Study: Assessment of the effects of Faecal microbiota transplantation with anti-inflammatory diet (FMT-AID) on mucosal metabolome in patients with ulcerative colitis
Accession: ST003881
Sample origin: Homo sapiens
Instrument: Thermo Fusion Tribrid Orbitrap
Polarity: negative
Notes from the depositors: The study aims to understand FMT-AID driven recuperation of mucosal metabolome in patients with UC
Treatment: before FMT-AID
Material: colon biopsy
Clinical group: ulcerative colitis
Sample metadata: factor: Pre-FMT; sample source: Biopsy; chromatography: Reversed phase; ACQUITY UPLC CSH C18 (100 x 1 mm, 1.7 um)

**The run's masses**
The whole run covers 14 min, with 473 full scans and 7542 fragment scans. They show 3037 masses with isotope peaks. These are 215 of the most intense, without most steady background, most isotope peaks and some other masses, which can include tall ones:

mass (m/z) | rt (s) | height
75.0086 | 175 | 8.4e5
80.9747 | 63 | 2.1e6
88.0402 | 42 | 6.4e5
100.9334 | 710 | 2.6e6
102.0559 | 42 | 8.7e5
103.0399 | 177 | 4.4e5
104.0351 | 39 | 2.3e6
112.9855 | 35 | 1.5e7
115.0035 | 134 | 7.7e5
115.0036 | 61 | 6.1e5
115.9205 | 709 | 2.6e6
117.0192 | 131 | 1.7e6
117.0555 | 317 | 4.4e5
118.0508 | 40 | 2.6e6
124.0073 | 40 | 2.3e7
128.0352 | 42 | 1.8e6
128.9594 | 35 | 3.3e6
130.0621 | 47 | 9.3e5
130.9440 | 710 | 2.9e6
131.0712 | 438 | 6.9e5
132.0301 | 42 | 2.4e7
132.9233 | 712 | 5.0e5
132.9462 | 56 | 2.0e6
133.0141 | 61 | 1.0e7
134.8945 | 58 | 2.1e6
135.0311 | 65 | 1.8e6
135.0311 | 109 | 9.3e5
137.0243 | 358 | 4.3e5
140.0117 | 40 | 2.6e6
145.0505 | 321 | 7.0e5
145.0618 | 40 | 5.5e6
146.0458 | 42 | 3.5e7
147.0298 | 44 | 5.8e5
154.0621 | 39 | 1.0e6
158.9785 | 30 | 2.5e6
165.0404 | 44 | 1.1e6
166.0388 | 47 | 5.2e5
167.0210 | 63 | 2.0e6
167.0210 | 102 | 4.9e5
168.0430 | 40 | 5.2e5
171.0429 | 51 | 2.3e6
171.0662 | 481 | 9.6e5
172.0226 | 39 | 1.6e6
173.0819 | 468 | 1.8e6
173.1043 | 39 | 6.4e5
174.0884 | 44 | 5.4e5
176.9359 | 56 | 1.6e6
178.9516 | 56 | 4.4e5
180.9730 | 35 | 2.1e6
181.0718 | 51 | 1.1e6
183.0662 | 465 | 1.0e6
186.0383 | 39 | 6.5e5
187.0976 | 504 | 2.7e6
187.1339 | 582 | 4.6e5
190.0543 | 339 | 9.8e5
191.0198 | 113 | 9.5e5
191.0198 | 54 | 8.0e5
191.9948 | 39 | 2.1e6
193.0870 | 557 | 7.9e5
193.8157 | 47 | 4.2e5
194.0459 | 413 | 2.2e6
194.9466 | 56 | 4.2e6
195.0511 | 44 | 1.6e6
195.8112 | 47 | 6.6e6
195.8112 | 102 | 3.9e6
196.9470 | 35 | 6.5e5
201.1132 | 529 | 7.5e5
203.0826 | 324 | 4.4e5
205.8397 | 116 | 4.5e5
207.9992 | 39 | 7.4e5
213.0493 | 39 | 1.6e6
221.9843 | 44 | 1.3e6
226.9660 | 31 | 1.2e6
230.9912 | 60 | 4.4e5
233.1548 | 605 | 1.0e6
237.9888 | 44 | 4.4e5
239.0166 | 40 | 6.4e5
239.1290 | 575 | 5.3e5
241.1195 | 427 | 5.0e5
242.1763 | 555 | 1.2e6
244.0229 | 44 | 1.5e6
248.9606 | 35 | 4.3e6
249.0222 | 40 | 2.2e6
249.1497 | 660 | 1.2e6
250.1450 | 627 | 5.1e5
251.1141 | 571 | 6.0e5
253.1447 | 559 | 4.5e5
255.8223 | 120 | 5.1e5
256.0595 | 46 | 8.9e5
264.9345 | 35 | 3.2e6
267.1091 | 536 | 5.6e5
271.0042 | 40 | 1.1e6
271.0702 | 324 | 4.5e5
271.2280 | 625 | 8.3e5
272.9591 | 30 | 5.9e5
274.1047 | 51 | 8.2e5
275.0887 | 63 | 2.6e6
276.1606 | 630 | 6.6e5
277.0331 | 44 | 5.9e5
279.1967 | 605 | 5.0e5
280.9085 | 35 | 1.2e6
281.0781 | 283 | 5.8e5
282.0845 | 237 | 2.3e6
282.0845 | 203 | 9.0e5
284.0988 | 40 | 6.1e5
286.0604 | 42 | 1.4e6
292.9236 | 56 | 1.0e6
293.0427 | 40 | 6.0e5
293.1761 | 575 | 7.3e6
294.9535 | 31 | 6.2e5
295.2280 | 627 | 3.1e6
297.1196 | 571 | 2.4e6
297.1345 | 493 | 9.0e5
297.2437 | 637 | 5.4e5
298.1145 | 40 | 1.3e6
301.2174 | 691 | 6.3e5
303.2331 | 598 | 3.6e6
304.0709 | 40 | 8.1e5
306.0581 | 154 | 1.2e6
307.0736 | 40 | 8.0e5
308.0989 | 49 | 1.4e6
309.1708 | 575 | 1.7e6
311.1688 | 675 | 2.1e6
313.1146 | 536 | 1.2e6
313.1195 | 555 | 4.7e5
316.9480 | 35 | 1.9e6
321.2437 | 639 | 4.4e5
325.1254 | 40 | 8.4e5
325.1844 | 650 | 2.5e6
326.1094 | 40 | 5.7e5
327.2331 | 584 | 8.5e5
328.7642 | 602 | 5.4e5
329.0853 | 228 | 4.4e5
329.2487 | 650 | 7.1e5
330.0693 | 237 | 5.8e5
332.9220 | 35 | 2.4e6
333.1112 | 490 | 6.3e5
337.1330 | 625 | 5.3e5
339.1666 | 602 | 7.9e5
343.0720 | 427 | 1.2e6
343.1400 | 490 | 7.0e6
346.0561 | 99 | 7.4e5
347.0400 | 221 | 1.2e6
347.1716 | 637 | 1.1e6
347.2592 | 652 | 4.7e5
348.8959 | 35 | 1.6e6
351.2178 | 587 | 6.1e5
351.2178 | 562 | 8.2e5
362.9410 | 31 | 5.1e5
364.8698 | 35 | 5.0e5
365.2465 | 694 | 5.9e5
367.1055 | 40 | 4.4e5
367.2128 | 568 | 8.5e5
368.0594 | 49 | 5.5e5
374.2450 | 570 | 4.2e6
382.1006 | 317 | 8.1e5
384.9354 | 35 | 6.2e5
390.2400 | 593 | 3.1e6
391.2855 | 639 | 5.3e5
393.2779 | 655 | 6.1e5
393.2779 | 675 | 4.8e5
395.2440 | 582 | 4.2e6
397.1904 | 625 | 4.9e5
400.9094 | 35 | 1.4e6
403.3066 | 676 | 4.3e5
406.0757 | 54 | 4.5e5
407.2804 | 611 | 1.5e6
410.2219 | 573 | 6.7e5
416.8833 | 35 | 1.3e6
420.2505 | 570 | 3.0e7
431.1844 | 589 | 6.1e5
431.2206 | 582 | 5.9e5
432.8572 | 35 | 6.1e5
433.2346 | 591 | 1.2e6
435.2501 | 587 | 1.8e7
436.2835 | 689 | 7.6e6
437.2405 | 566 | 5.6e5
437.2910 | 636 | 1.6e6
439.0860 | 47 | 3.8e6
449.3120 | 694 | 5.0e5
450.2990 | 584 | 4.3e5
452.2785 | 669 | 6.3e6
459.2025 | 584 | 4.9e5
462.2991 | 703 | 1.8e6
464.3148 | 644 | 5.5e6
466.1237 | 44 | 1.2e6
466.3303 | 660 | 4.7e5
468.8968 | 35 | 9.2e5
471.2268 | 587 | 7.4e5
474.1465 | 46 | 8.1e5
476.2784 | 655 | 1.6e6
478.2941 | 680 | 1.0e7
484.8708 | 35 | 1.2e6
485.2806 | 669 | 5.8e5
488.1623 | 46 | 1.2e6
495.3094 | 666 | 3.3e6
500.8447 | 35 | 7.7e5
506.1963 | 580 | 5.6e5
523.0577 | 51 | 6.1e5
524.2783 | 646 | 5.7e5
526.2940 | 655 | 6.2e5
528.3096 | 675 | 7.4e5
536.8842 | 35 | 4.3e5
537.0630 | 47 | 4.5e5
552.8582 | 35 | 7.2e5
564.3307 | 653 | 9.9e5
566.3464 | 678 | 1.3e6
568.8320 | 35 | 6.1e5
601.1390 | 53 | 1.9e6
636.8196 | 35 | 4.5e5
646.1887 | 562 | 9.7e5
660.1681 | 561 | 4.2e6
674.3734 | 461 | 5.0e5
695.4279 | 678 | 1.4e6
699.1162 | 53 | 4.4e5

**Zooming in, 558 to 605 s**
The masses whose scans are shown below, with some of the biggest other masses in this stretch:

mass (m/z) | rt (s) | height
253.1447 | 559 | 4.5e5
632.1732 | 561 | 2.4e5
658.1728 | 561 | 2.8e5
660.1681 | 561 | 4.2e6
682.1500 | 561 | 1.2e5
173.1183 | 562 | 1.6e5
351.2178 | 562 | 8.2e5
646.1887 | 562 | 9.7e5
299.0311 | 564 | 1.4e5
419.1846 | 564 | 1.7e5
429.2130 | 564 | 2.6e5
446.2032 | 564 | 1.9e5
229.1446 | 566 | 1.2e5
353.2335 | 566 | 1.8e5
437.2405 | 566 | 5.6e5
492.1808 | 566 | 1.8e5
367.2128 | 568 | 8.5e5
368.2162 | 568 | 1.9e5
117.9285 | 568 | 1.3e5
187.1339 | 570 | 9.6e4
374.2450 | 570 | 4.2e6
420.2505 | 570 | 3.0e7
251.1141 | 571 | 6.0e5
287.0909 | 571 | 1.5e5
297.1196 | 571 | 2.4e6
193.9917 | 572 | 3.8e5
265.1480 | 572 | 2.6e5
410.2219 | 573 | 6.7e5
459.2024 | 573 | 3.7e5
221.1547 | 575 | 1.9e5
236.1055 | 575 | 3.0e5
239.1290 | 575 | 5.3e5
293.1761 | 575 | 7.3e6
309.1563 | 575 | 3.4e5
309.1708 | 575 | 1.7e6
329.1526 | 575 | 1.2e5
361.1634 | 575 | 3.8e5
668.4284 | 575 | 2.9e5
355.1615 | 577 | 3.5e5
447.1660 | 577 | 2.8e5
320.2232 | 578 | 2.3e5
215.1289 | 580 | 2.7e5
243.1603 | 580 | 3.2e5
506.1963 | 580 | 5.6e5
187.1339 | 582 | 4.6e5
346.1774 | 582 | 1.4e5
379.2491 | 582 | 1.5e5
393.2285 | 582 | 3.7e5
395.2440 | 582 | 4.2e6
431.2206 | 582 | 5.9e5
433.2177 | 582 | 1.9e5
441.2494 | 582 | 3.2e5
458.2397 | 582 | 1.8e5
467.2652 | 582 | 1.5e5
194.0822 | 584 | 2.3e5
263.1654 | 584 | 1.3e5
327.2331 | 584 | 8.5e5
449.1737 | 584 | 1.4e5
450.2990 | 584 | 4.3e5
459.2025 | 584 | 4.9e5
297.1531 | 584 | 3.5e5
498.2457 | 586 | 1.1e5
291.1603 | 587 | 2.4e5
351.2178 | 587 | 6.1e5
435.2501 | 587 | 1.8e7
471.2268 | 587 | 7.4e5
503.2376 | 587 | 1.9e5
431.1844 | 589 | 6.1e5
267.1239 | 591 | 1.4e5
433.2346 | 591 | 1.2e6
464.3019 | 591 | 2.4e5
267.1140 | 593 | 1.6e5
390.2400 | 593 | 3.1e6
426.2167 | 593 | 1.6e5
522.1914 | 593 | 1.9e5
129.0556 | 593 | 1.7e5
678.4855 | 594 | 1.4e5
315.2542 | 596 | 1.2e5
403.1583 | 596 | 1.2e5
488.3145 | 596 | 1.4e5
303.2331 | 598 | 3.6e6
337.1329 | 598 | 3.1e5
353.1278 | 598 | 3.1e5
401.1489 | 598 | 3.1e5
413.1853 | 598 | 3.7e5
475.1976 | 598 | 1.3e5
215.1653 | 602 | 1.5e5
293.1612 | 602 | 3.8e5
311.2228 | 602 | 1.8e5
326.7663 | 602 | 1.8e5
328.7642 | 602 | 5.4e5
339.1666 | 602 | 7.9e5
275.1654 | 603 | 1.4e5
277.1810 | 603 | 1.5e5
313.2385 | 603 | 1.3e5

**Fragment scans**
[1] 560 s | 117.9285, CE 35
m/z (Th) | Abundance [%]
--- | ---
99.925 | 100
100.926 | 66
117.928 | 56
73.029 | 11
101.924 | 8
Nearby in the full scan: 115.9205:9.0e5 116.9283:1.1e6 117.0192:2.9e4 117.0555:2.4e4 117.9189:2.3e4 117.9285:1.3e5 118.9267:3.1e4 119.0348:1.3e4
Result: Likely inorganic or metal-containing ion.

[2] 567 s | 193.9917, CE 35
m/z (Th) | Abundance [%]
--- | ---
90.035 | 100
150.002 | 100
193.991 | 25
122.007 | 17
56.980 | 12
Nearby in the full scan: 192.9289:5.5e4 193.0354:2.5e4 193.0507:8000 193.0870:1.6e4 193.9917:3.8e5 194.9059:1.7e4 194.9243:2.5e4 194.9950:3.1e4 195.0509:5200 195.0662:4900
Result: Ion C8H4NO3S-, likely [M-H]- of C8H5NO3S; structure open.
Peaks:
193.991: precursor
150.002: C7H4NOS- (CO2 lost)
122.007: C6H4NS- (C2O3 lost)
90.035: C6H4N-
56.980: C2HS-

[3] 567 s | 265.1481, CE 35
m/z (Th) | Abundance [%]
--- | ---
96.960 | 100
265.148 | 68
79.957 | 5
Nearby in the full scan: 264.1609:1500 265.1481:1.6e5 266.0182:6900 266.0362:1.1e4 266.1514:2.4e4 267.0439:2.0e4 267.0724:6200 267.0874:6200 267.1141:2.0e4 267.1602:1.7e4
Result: Ion C12H25O4S-, likely [M-H]- of C12H26O4S; structure open.
Peaks:
265.148: precursor
96.960: HO4S-

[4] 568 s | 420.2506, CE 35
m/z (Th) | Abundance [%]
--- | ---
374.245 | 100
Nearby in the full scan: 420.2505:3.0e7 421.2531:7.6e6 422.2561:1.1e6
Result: The ion is C22H34N3O5-. Likely class: Benzene and substituted derivatives.
Peaks:
374.245: C21H32N3O3- (CH2O2 lost)

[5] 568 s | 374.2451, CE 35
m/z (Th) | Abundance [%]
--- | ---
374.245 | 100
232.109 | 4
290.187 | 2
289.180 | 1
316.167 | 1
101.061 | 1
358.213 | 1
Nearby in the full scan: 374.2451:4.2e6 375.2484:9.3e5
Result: Comes out with scan 4, whose fragments include this mass, so it may be a piece formed before the scan. Without that clue: The ion is C21H32N3O3-.
Peaks:
374.245: precursor
358.213: C20H28N3O3- (CH4 lost)
316.167: C17H22N3O3- (C4H10 lost)
290.187: C16H24N3O2- (C5H8O lost)
289.180: C18H25O3- (C3H7N3 lost)
232.109: C12H14N3O2-
101.061: C5H9O2-

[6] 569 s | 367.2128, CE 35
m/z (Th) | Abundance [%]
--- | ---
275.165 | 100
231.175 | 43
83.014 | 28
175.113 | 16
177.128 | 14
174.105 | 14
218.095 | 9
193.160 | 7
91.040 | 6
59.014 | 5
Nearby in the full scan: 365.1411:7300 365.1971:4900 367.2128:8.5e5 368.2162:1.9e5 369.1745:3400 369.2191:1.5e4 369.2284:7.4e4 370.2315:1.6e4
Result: Ion C20H31O6-, likely [M-H]- of C20H32O6; structure open.
Peaks:
275.165: C17H23O3- (C3H8O3 lost)
231.175: C16H23O-
193.160: C13H21O-
177.128: C12H17O-
175.113: C12H15O-
174.105: C12H14O-•
91.040: C3H7O3-
83.014: C4H3O2-
59.014: C2H3O2-

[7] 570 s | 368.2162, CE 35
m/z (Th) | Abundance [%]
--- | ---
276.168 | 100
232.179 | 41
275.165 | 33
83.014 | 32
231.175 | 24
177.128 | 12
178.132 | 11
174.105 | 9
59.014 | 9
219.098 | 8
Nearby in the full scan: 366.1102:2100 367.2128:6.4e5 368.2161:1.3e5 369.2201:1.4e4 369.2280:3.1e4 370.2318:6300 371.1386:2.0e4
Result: Ion formula probably C20H31O6-. The selected precursor is its M+1 isotope peak.

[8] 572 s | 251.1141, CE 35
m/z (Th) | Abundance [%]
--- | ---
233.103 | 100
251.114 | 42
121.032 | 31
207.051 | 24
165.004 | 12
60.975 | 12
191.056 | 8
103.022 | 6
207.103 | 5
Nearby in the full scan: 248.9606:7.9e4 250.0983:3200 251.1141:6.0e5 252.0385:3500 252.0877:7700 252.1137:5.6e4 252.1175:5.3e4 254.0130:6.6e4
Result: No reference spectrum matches. Candidate ion formulas, none certain: C11H23O2S2- 0.20. Mass differences fit H2O to 233.103.

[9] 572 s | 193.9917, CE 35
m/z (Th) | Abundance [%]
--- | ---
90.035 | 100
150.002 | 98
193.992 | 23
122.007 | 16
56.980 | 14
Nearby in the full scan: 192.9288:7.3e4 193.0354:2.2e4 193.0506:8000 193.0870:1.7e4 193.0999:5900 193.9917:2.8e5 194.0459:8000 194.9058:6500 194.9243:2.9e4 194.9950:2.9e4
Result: Ion C8H4NO3S-, likely [M-H]- of C8H5NO3S; structure open.
Peaks:
193.992: precursor
150.002: C7H4NOS- (CO2 lost)
122.007: C6H4NS- (C2O3 lost)
90.035: C6H4N-
56.980: C2HS-

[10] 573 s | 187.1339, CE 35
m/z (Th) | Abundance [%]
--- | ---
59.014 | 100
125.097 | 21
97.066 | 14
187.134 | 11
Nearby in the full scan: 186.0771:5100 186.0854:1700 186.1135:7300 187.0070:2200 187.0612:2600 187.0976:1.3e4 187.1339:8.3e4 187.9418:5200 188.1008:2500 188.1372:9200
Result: The ion is C10H19O3-.
Peaks:
187.134: precursor
125.097: C8H13O- (C2H6O2 lost)
97.066: C6H9O- (C4H10O2 lost)
59.014: C2H3O2-

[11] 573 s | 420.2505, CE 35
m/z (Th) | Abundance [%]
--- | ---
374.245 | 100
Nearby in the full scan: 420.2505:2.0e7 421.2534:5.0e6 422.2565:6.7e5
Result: The ion is C22H34N3O5-.
Peaks:
374.245: C21H32N3O3- (CH2O2 lost)

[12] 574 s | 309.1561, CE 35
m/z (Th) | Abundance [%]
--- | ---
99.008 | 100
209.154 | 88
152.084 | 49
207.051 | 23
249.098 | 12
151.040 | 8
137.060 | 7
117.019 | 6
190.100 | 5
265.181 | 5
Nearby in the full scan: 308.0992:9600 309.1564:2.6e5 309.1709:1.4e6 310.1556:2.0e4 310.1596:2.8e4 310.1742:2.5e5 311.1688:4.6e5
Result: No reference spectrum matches. Candidate ion formulas, none certain: C13H25O8- 0.29. The spectrum may be mixed.

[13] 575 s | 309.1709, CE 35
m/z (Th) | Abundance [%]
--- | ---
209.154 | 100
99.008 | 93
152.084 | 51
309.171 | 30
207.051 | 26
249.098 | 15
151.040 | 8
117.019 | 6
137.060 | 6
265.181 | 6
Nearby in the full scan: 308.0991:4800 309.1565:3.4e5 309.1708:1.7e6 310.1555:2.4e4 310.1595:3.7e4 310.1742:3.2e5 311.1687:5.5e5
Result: The ion is C17H25O5-.
Peaks:
309.171: precursor
265.181: C16H25O3- (CO2 lost)
209.154: C13H21O2-
152.084: C9H12O2-•
151.040: C8H7O3-
137.060: C8H9O2-
117.019: C4H5O4-
99.008: C4H3O3-

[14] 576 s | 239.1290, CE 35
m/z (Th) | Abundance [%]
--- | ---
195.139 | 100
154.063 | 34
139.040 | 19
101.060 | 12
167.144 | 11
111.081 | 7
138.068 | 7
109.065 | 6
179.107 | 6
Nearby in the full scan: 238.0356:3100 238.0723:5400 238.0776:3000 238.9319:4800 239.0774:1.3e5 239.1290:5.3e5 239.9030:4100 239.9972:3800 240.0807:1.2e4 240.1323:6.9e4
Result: Ion C13H19O4-, likely [M-H]- of C13H20O4; structure open.
Peaks:
195.139: C12H19O2- (CO2 lost)
179.107: C11H15O2- (C2H4O2 lost)
167.144: C11H19O- (C2O3 lost)
154.063: C8H10O3-•
139.040: C7H7O3-
111.081: C7H11O-
109.065: C7H9O-
101.060: C5H9O2-
Chance of each structure for C13H20O4 [M-H]-:
CC(C)CC(=O)C1=C(O)C(CC(C)C)OC1=O 7%
CC(C)(C)C(=O)C1(O)OC(=O)C=C1C(C)(C)C (in silico) 7%
none of these 86%

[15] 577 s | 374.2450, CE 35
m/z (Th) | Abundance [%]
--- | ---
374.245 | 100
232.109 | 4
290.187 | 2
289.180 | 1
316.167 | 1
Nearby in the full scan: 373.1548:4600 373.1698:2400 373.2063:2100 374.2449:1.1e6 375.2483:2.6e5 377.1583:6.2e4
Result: Comes out with scan 4, whose fragments include this mass, so it may be a piece formed before the scan. Without that clue: The ion is C21H32N3O3-. Likely class: Benzene and substituted derivatives.
Peaks:
374.245: precursor
316.167: C17H22N3O3- (C4H10 lost)
290.187: C16H24N3O2- (C5H8O lost)
289.180: C18H25O3- (C3H7N3 lost)
232.109: C12H14N3O2-

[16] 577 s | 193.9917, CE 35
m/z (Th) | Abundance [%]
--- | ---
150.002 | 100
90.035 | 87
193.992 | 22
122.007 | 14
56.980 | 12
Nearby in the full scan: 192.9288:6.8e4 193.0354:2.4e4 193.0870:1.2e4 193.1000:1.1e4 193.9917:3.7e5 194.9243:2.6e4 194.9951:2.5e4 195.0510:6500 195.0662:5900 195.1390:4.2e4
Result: Ion C8H4NO3S-, likely [M-H]- of C8H5NO3S; structure open.
Peaks:
193.992: precursor
150.002: C7H4NOS- (CO2 lost)
122.007: C6H4NS- (C2O3 lost)
90.035: C6H4N-
56.980: C2HS-

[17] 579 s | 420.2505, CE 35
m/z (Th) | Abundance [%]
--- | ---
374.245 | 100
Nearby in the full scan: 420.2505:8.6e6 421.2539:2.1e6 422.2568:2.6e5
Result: The ion is C22H34N3O5-. Likely class: Benzene and substituted derivatives.
Peaks:
374.245: C21H32N3O3- (CH2O2 lost)

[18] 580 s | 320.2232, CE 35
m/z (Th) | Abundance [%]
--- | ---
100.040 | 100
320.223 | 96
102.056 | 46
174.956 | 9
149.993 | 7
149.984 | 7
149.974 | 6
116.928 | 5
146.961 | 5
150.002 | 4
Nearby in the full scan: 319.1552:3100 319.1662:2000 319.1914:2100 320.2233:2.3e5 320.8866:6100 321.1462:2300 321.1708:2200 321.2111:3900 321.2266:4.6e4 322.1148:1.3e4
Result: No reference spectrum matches. Candidate ion formulas, none certain: C19H30NO3- 0.71. If right, neutral C19H31NO3, [M-H]-. Assuming C19H30NO3-: fragments: 102.056 C4H8NO2-, 100.040 C4H6NO2-.

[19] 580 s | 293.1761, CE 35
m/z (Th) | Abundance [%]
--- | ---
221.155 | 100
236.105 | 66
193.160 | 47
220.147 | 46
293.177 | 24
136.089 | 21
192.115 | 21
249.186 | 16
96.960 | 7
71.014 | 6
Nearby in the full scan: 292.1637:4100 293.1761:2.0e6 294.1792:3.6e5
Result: The ion is best explained as C17H25O4-.
Peaks:
293.177: precursor
249.186: C16H25O2- (CO2 lost)
236.105: C13H16O4-•
221.155: C14H21O2- (C3H4O2 lost)
220.147: C14H20O2-•
193.160: C13H21O-
192.115: C12H16O2-•
136.089: C9H12O-•
71.014: C3H3O2-

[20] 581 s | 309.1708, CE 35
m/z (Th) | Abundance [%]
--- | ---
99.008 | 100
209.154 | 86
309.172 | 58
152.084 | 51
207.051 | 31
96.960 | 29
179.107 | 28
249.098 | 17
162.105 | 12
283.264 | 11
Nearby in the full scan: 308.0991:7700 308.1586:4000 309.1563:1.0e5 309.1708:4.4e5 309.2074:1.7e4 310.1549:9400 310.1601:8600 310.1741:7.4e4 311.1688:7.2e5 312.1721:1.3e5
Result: Ion C17H25O5-, likely [M-H]- of C17H26O5; structure open.
Peaks:
309.172: precursor
209.154: C13H21O2-
179.107: C11H15O2-
162.105: C11H14O-•
152.084: C9H12O2-•
99.008: C4H3O3-

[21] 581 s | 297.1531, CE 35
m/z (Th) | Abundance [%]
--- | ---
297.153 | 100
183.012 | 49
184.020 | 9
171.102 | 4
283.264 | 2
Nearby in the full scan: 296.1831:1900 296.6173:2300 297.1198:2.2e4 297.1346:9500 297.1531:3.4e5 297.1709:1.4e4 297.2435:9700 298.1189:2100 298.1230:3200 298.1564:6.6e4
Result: Ion C16H25O3S-, likely [M-H]- of C16H26O3S; structure open.
Peaks:
297.153: precursor
184.020: C8H8O3S-•
183.012: C8H7O3S-
171.102: C9H15O3-
Chance of each structure for C16H26O3S [M-H]-:
4-decan-3-ylbenzenesulfonic acid, CCCCCCCC(CC)c1ccc(S(=O)(=O)O)cc1 18%
4-decan-2-ylbenzenesulfonic acid, CCCCCCCCC(C)c1ccc(S(=O)(=O)O)cc1 7%
4-decylbenzenesulfonic acid, CCCCCCCCCCc1ccc(S(=O)(=O)O)cc1 5%
4-decan-5-ylbenzenesulfonic acid, CCCCCC(CCCC)c1ccc(S(=O)(=O)O)cc1 4%
C10-LAS, CCCCCCC(CCC)c1ccc(S(=O)(=O)O)cc1 4%
none of these 62%

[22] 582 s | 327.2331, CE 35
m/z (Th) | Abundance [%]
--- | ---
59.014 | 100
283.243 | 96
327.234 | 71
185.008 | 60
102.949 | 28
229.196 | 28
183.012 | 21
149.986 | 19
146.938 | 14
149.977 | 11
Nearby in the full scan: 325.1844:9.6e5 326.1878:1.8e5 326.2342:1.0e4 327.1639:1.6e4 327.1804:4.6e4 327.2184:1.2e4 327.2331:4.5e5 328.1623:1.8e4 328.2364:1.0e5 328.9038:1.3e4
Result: Ion C22H31O2-, likely [M-H]- of C22H32O2; structure open.
Peaks:
327.234: precursor
283.243: C21H31- (CO2 lost)
229.196: C17H25- (C5H6O2 lost)
59.014: C2H3O2-

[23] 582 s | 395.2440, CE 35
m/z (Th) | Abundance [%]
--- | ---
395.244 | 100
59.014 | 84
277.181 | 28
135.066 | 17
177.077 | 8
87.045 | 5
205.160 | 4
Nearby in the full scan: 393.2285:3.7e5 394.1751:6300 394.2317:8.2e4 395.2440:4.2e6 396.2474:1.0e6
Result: The ion is C22H35O6-.
Peaks:
395.244: precursor
277.181: C17H25O3-
205.160: C14H21O-
177.077: C7H13O5-
135.066: C5H11O4-
87.045: C4H7O2-
59.014: C2H3O2-

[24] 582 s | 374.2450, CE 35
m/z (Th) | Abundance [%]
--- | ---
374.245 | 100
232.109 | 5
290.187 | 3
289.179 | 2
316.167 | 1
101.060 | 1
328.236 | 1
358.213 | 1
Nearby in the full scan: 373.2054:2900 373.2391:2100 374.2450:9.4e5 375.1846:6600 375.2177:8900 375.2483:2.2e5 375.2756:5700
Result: This mass peaks at the same time as that of scan 4, which has this ion among its fragments, so it may be a piece broken off in the ion source. Without that clue: The ion is C21H32N3O3-.
Peaks:
374.245: precursor
358.213: C20H28N3O3- (CH4 lost)
316.167: C17H22N3O3- (C4H10 lost)
290.187: C16H24N3O2- (C5H8O lost)
232.109: C12H14N3O2-
101.060: C5H9O2-

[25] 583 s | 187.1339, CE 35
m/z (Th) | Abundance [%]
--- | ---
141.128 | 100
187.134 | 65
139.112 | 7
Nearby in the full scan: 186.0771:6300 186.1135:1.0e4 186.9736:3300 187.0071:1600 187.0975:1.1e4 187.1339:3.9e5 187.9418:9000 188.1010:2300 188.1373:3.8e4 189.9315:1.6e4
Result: The ion is C10H19O3-.
Peaks:
187.134: precursor
141.128: C9H17O- (CH2O2 lost)
139.112: C9H15O- (CH4O2 lost)

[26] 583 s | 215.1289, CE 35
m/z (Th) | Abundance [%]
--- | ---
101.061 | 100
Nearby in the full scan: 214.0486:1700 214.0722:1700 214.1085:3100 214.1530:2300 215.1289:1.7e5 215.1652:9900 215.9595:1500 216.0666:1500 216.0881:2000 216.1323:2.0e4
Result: The ion is C11H19O4-.
Peaks:
101.061: C5H9O2-

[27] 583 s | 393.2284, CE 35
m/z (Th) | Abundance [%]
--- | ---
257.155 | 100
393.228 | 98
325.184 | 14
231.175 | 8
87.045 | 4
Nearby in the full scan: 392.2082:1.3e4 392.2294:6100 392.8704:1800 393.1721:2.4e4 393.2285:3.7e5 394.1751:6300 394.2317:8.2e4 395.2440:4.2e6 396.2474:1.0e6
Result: Ion C22H33O6-, likely [M-H]- of C22H34O6; structure open.
Peaks:
393.228: precursor
257.155: C17H21O2-
231.175: C16H23O-
87.045: C4H7O2-
Chance of each structure for C22H34O6 [M-H]-:
CC(C)(C)c1cc(C=CC(=O)OCC(CO)(CO)CO)cc(C(C)(C)C)c1O (in silico) 20%
none of these 80%

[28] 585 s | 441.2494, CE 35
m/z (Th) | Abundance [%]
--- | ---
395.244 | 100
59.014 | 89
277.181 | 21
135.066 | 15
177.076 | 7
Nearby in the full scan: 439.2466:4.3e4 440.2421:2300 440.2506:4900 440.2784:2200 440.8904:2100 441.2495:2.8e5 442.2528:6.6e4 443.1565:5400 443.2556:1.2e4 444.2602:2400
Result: Comes out with scan 23, and together they fit one molecule, C22H36O6, as [M-H]- there and [M+HCOO]- here. The ion is then C23H37O8-.
Peaks:
395.244: C22H35O6- (CH2O2 lost)
277.181: C17H25O3-
177.076: C7H13O5-
135.066: C5H11O4-
59.014: C2H3O2-

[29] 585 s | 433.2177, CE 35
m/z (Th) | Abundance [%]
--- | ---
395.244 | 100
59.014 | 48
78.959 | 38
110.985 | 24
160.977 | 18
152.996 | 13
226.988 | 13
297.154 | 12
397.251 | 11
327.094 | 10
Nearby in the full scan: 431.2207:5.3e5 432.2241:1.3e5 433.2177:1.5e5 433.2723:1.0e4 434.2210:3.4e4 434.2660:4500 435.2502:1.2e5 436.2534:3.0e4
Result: Ion formula probably C22H36ClO6-. The selected precursor is its M+2 isotope peak.

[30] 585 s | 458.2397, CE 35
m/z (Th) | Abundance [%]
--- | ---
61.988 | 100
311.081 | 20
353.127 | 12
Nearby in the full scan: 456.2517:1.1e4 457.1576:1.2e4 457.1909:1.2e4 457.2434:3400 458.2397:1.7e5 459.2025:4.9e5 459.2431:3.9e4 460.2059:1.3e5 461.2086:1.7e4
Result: Comes out with scan 23, and together they fit one molecule, C22H36O6, as [M-H]- there and [M+NO3]- here. Without that clue: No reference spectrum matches. Candidate ion formulas, none certain: C22H36NO9- 0.42.

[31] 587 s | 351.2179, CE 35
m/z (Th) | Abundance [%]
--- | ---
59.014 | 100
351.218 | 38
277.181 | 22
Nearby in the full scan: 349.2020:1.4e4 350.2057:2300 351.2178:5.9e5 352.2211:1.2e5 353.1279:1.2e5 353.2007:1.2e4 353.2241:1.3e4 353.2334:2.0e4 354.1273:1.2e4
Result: The ion is C20H31O5-.
Peaks:
351.218: precursor
277.181: C17H25O3- (C3H6O2 lost)
59.014: C2H3O2-

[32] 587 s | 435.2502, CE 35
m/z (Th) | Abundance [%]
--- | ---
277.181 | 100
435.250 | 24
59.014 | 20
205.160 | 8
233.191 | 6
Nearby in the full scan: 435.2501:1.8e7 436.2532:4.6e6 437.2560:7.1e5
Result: Ion C23H35N2O6-, likely [M-H]- of C23H36N2O6; structure open.
Peaks:
435.250: precursor
277.181: C17H25O3-
233.191: C16H25O-
205.160: C14H21O-
59.014: C2H3O2-
Chance of each structure for C23H36N2O6 [M-H]-:
CC(C)(C)c1cc(CCC(=O)OCCNC(=O)C(=O)NCCO)cc(C(C)(C)C)c1O (in silico) 22%
none of these 78%

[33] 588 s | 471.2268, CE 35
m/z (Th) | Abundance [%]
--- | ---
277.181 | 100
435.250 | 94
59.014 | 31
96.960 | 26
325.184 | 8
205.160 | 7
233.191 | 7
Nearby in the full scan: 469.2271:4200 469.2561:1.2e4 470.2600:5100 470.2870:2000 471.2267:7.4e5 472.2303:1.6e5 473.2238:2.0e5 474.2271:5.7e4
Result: Elutes with scan 32, and together they fit one molecule, C23H36N2O6, as [M-H]- there and [M+Cl]- here. That would make the ion C23H36ClN2O6-.
Peaks:
435.250: C23H35N2O6- (HCl lost)
277.181: C17H25O3-
233.191: C16H25O-
205.160: C14H21O-
59.014: C2H3O2-
Chance of each structure for C23H36N2O6 [M+Cl]-:
CC(C)(C)c1cc(CCC(=O)OCCNC(=O)C(=O)NCCO)cc(C(C)(C)C)c1O (in silico) 21%
none of these 79%

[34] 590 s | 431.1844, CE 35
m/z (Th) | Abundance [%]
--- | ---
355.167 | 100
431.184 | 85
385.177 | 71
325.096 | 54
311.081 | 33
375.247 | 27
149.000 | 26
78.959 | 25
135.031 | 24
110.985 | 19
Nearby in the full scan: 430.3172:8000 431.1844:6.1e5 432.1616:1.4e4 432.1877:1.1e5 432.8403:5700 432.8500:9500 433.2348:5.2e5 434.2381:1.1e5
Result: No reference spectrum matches. No confident formula. Mass differences fit CH2O2 to 385.177.

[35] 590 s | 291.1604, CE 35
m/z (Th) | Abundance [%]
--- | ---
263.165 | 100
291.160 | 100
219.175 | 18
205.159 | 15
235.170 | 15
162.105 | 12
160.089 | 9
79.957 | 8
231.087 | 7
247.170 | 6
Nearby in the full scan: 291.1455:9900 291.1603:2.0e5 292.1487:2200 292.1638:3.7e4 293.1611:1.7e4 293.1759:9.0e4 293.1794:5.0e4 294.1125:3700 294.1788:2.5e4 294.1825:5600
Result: Ion C17H23O4-, likely [M-H]- of C17H24O4; structure open.
Peaks:
291.160: precursor
263.165: C16H23O3- (CO lost)
247.170: C16H23O2- (CO2 lost)
235.170: C15H23O2- (C2O2 lost)
219.175: C15H23O- (C2O3 lost)
205.159: C14H21O- (C3H2O3 lost)
162.105: C11H14O-•
Chance of each structure for C17H24O4 [M-H]-:
3-(3,5-ditert-butyl-4-hydroxyphenyl)-2-oxopropanoic acid, CC(C)(C)c1cc(CC(=O)C(=O)O)cc(C(C)(C)C)c1O 28%
none of these 72%

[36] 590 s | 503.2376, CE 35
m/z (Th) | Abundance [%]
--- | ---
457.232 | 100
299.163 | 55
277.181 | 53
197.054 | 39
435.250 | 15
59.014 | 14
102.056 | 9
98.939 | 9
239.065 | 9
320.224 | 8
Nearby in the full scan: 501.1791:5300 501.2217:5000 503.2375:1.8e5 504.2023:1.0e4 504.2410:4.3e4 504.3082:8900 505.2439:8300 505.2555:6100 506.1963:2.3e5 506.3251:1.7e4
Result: Elutes with scan 32, and together they fit one molecule, C23H36N2O6, as [M-H]- there and [M-H+HCOONa]- here. So this ion is probably C24H36N2NaO8-.
Peaks:
457.232: C23H34N2NaO6- (CH2O2 lost)
435.250: C23H35N2O6- (CHNaO2 lost)
299.163: C17H24NaO3-
277.181: C17H25O3-
239.065: C8H12N2NaO5-
197.054: C6H10N2NaO4-
102.056: C4H8NO2-
59.014: C2H3O2-

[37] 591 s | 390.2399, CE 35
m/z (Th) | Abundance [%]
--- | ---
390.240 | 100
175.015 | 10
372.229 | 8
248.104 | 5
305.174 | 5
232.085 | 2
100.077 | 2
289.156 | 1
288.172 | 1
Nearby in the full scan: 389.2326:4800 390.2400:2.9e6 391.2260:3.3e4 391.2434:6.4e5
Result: The ion is C21H32N3O4-.
Peaks:
390.240: precursor
372.229: C21H30N3O3- (H2O lost)
305.174: C18H25O4- (C3H7N3 lost)
289.156: C16H21N2O3-
288.172: C16H22N3O2-
248.104: C12H14N3O3-
232.085: C12H12N2O3-•
100.077: C5H10NO-

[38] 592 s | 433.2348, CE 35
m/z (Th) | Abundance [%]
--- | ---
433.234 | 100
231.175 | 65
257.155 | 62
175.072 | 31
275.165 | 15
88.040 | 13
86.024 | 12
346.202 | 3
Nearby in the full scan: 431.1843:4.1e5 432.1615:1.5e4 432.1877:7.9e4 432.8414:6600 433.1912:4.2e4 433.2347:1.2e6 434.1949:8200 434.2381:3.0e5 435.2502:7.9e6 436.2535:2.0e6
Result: Ion formula probably C23H33N2O6-.
Peaks:
433.234: precursor
346.202: C20H28NO4- (C3H5NO2 lost)
275.165: C17H23O3-
257.155: C17H21O2-
231.175: C16H23O-
175.072: C6H11N2O4-
88.040: C3H6NO2-
86.024: C3H4NO2-

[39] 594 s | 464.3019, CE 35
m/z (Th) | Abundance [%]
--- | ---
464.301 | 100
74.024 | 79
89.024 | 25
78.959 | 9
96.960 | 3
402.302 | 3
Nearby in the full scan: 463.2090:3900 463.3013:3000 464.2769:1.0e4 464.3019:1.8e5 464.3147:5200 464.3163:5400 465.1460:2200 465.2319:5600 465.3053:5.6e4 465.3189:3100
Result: [M-H]- of C26H43NO6: glycocholic acid, CC(CCC(=O)NCC(=O)O)C1CCC2C3C(O)CC4CC(O)CCC4(C)C3CC(O)C12C, or an isomer much like it. Likely class: Steroids and steroid derivatives.
Peaks:
464.301: precursor
89.024: C3H5O3-
74.024: C2H4NO2-
Chance of each structure for C26H43NO6 [M-H]-:
glycocholic acid, CC(CCC(=O)NCC(=O)O)C1CCC2C3C(O)CC4CC(O)CCC4(C)C3CC(O)C12C 27%
glycohyocholic acid, CC(CCC(=O)NCC(=O)O)C1CCC2C3C(O)C(O)C4CC(O)CCC4(C)C3CCC12C 9%
CC(CCC(=O)NCC(=O)O)C1CCC2C3CC(O)C4CC(O)CCC4(C)C3CC(O)C12C 7%
CC(CCC(=O)NCC(=O)O)C1CCC2C3(O)CCC4CC(O)CCC4(C)C3CC(O)C12C 6%
CC(CCC(=O)NCC(=O)O)C1CCC2C3CC(O)C4(O)CC(O)CCC4(C)C3CCC12C 5%
none of these 46%

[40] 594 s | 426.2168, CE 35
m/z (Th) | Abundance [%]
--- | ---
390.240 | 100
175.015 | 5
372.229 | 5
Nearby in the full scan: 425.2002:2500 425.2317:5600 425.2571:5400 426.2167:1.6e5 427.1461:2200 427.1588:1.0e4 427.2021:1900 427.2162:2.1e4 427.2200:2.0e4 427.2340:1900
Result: Ion C21H33ClN3O4-, likely [M+Cl]- of C21H33N3O4; structure open. This ion alone may not settle the call.
Peaks:
390.240: C21H32N3O4- (HCl lost)
372.229: C21H30N3O3-

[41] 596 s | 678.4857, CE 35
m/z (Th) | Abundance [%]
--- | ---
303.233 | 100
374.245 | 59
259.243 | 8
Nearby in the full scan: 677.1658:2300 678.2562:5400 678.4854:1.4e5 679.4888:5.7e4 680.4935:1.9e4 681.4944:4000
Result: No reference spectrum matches. Candidate ion formulas, none certain: C39H69NO6P- 0.59; C41H64N3O5- 0.15. If right, neutral C39H70NO6P, [M-H]-. Assuming C39H69NO6P-: peaks explained: 374.245 C19H37NO4P-, 303.233 C20H31O2-, 259.243 C19H31-.

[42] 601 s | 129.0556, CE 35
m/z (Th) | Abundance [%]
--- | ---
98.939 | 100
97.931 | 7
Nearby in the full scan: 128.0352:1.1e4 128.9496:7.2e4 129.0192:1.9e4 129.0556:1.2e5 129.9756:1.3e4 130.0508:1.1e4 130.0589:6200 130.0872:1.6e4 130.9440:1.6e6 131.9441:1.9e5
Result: The ion is C6H9O3-. Possibly formed in the source. Some main peaks are unassigned, so the spectrum may be mixed.

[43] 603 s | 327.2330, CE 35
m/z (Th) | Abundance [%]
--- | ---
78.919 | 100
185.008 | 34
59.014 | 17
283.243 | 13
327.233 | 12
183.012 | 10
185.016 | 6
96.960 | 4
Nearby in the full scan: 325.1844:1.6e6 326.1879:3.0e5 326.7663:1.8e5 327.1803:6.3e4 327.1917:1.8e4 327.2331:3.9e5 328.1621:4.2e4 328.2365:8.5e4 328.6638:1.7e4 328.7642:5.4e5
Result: The ion is C22H31O2-.

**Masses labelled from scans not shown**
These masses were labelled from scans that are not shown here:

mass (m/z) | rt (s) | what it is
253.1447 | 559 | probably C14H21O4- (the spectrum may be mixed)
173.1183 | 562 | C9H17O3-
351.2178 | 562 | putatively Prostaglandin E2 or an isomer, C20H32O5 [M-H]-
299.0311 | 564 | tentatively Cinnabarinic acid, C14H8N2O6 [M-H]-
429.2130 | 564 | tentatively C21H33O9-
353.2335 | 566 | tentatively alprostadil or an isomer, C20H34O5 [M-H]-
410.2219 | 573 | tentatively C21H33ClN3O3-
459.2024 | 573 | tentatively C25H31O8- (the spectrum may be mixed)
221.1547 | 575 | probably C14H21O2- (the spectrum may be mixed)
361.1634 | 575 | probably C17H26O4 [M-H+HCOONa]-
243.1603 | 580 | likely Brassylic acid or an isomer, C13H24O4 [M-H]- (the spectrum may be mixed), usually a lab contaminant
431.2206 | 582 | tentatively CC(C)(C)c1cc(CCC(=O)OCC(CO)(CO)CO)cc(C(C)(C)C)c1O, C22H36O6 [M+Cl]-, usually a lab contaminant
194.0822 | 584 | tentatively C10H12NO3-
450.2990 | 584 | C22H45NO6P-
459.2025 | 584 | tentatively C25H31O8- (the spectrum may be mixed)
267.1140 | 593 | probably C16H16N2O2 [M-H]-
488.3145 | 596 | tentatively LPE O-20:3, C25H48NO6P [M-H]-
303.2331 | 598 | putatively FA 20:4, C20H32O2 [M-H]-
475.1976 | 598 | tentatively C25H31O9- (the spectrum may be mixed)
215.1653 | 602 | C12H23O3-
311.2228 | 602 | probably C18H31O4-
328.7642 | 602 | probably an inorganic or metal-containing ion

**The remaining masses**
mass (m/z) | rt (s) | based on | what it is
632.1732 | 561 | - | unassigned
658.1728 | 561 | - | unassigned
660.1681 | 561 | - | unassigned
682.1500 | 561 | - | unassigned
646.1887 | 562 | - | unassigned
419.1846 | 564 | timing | probably [M+Cl]- of the molecule that gives 429.2130 (tentatively C20H32O7)
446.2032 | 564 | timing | probably [M+NO3]- of the molecule that gives 429.2130 (tentatively C20H32O7)
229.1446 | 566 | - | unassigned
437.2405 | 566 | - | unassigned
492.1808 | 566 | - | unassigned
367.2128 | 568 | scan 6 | probably C20H32O6 [M-H]-
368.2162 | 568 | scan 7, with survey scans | probably an isotope peak of 367.2128
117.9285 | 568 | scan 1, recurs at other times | probably an inorganic or metal-containing ion (perhaps background, or a peak's tail)
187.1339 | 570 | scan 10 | C10H19O3-
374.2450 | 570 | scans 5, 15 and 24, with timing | C21H32N3O3-, probably an in-source fragment of the molecule that gives 420.2505 (C22H34N3O5-)
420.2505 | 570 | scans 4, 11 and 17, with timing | probably [M+HCOO]- of the molecule that gives 410.2219 (tentatively C21H33N3O3)
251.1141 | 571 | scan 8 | unassigned
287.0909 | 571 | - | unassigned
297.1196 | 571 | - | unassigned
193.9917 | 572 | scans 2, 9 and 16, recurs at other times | probably C8H5NO3S [M-H]- (perhaps background, or a peak's tail)
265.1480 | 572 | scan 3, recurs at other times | probably C12H26O4S [M-H]- (perhaps background, or a peak's tail)
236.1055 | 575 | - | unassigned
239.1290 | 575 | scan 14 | probably C13H20O4 [M-H]-
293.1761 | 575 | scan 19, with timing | probably [M-H]- of the molecule that gives 361.1634 (C17H26O4)
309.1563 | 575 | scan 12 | unassigned
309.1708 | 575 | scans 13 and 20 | probably C17H26O5 [M-H]-
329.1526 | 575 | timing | probably [M+Cl]- of the molecule that gives 361.1634 (C17H26O4)
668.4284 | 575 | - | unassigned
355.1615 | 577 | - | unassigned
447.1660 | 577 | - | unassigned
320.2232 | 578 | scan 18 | unassigned
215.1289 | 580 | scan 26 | C11H19O4-
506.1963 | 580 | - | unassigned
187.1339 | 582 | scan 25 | C10H19O3-
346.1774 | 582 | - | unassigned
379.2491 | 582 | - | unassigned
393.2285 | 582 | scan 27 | probably C22H34O6 [M-H]-
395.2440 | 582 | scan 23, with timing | probably [M-H]- of the molecule that gives 431.2206 (C22H36O6), usually a lab contaminant
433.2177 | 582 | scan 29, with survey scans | probably an isotope peak of 431.2206
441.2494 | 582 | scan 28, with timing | probably [M+HCOO]- of the molecule that gives 431.2206 (C22H36O6), usually a lab contaminant
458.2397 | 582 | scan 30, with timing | probably [M+NO3]- of the molecule that gives 431.2206 (C22H36O6), usually a lab contaminant
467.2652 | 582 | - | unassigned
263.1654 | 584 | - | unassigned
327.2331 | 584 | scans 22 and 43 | probably C22H32O2 [M-H]-
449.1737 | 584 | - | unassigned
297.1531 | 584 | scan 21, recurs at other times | probably C16H26O3S [M-H]- (perhaps background, or a peak's tail)
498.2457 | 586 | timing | probably [M+NO3]- of the molecule that gives 435.2501 (C23H36N2O6)
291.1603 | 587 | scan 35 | probably C17H24O4 [M-H]-
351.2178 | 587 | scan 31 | C20H31O5-
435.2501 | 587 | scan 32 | probably C23H36N2O6 [M-H]-
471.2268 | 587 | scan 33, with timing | probably [M+Cl]- of the molecule that gives 435.2501 (C23H36N2O6)
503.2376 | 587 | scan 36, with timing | probably [M-H+HCOONa]- of the molecule that gives 435.2501 (C23H36N2O6)
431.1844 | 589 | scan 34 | unassigned
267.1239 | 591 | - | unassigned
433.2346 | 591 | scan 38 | tentatively C23H33N2O6-
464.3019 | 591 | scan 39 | glycocholic acid or an isomer, C26H43NO6 [M-H]-
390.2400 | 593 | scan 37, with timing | probably [M-H]- of the molecule that gives 426.2167 (C21H33N3O4)
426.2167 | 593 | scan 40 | probably C21H33N3O4 [M+Cl]-
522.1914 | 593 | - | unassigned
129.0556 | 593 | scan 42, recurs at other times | probably C6H9O3- (the spectrum may be mixed) (perhaps background, or a peak's tail)
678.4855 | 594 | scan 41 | unassigned
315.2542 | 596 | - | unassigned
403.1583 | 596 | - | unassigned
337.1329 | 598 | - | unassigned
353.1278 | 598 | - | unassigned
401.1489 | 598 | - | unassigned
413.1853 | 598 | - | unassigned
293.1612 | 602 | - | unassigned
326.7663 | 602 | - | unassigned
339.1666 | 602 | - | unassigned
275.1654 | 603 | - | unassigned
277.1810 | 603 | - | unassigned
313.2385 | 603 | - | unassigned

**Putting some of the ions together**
- At 564 s, 3 masses probably come from one molecule, C20H32O7: 429.2130 [M+HCOO]-, 419.1846 [M+Cl]- and 446.2032 [M+NO3]-.
- At 573 s, 2 masses probably come from one molecule, C21H33N3O3: 410.2219 [M+Cl]- and 420.2505 [M+HCOO]-.
- At 575 s, 3 masses probably come from one molecule, C17H26O4: 361.1634 [M-H+HCOONa]-, 293.1761 [M-H]- and 329.1526 [M+Cl]-.
- At 582 s, 4 masses probably come from one molecule, tentatively CC(C)(C)c1cc(CCC(=O)OCC(CO)(CO)CO)cc(C(C)(C)C)c1O (C22H36O6), usually a lab contaminant: 431.2206 [M+Cl]-, 395.2440 [M-H]-, 441.2494 [M+HCOO]- and 458.2397 [M+NO3]-.
- At 587 s, 4 masses probably come from one molecule, C23H36N2O6: 435.2501 [M-H]-, 471.2268 [M+Cl]-, 498.2457 [M+NO3]- and 503.2376 [M-H+HCOONa]-.
- At 593 s, 2 masses probably come from one molecule, C21H33N3O4: 426.2167 [M+Cl]- and 390.2400 [M-H]-.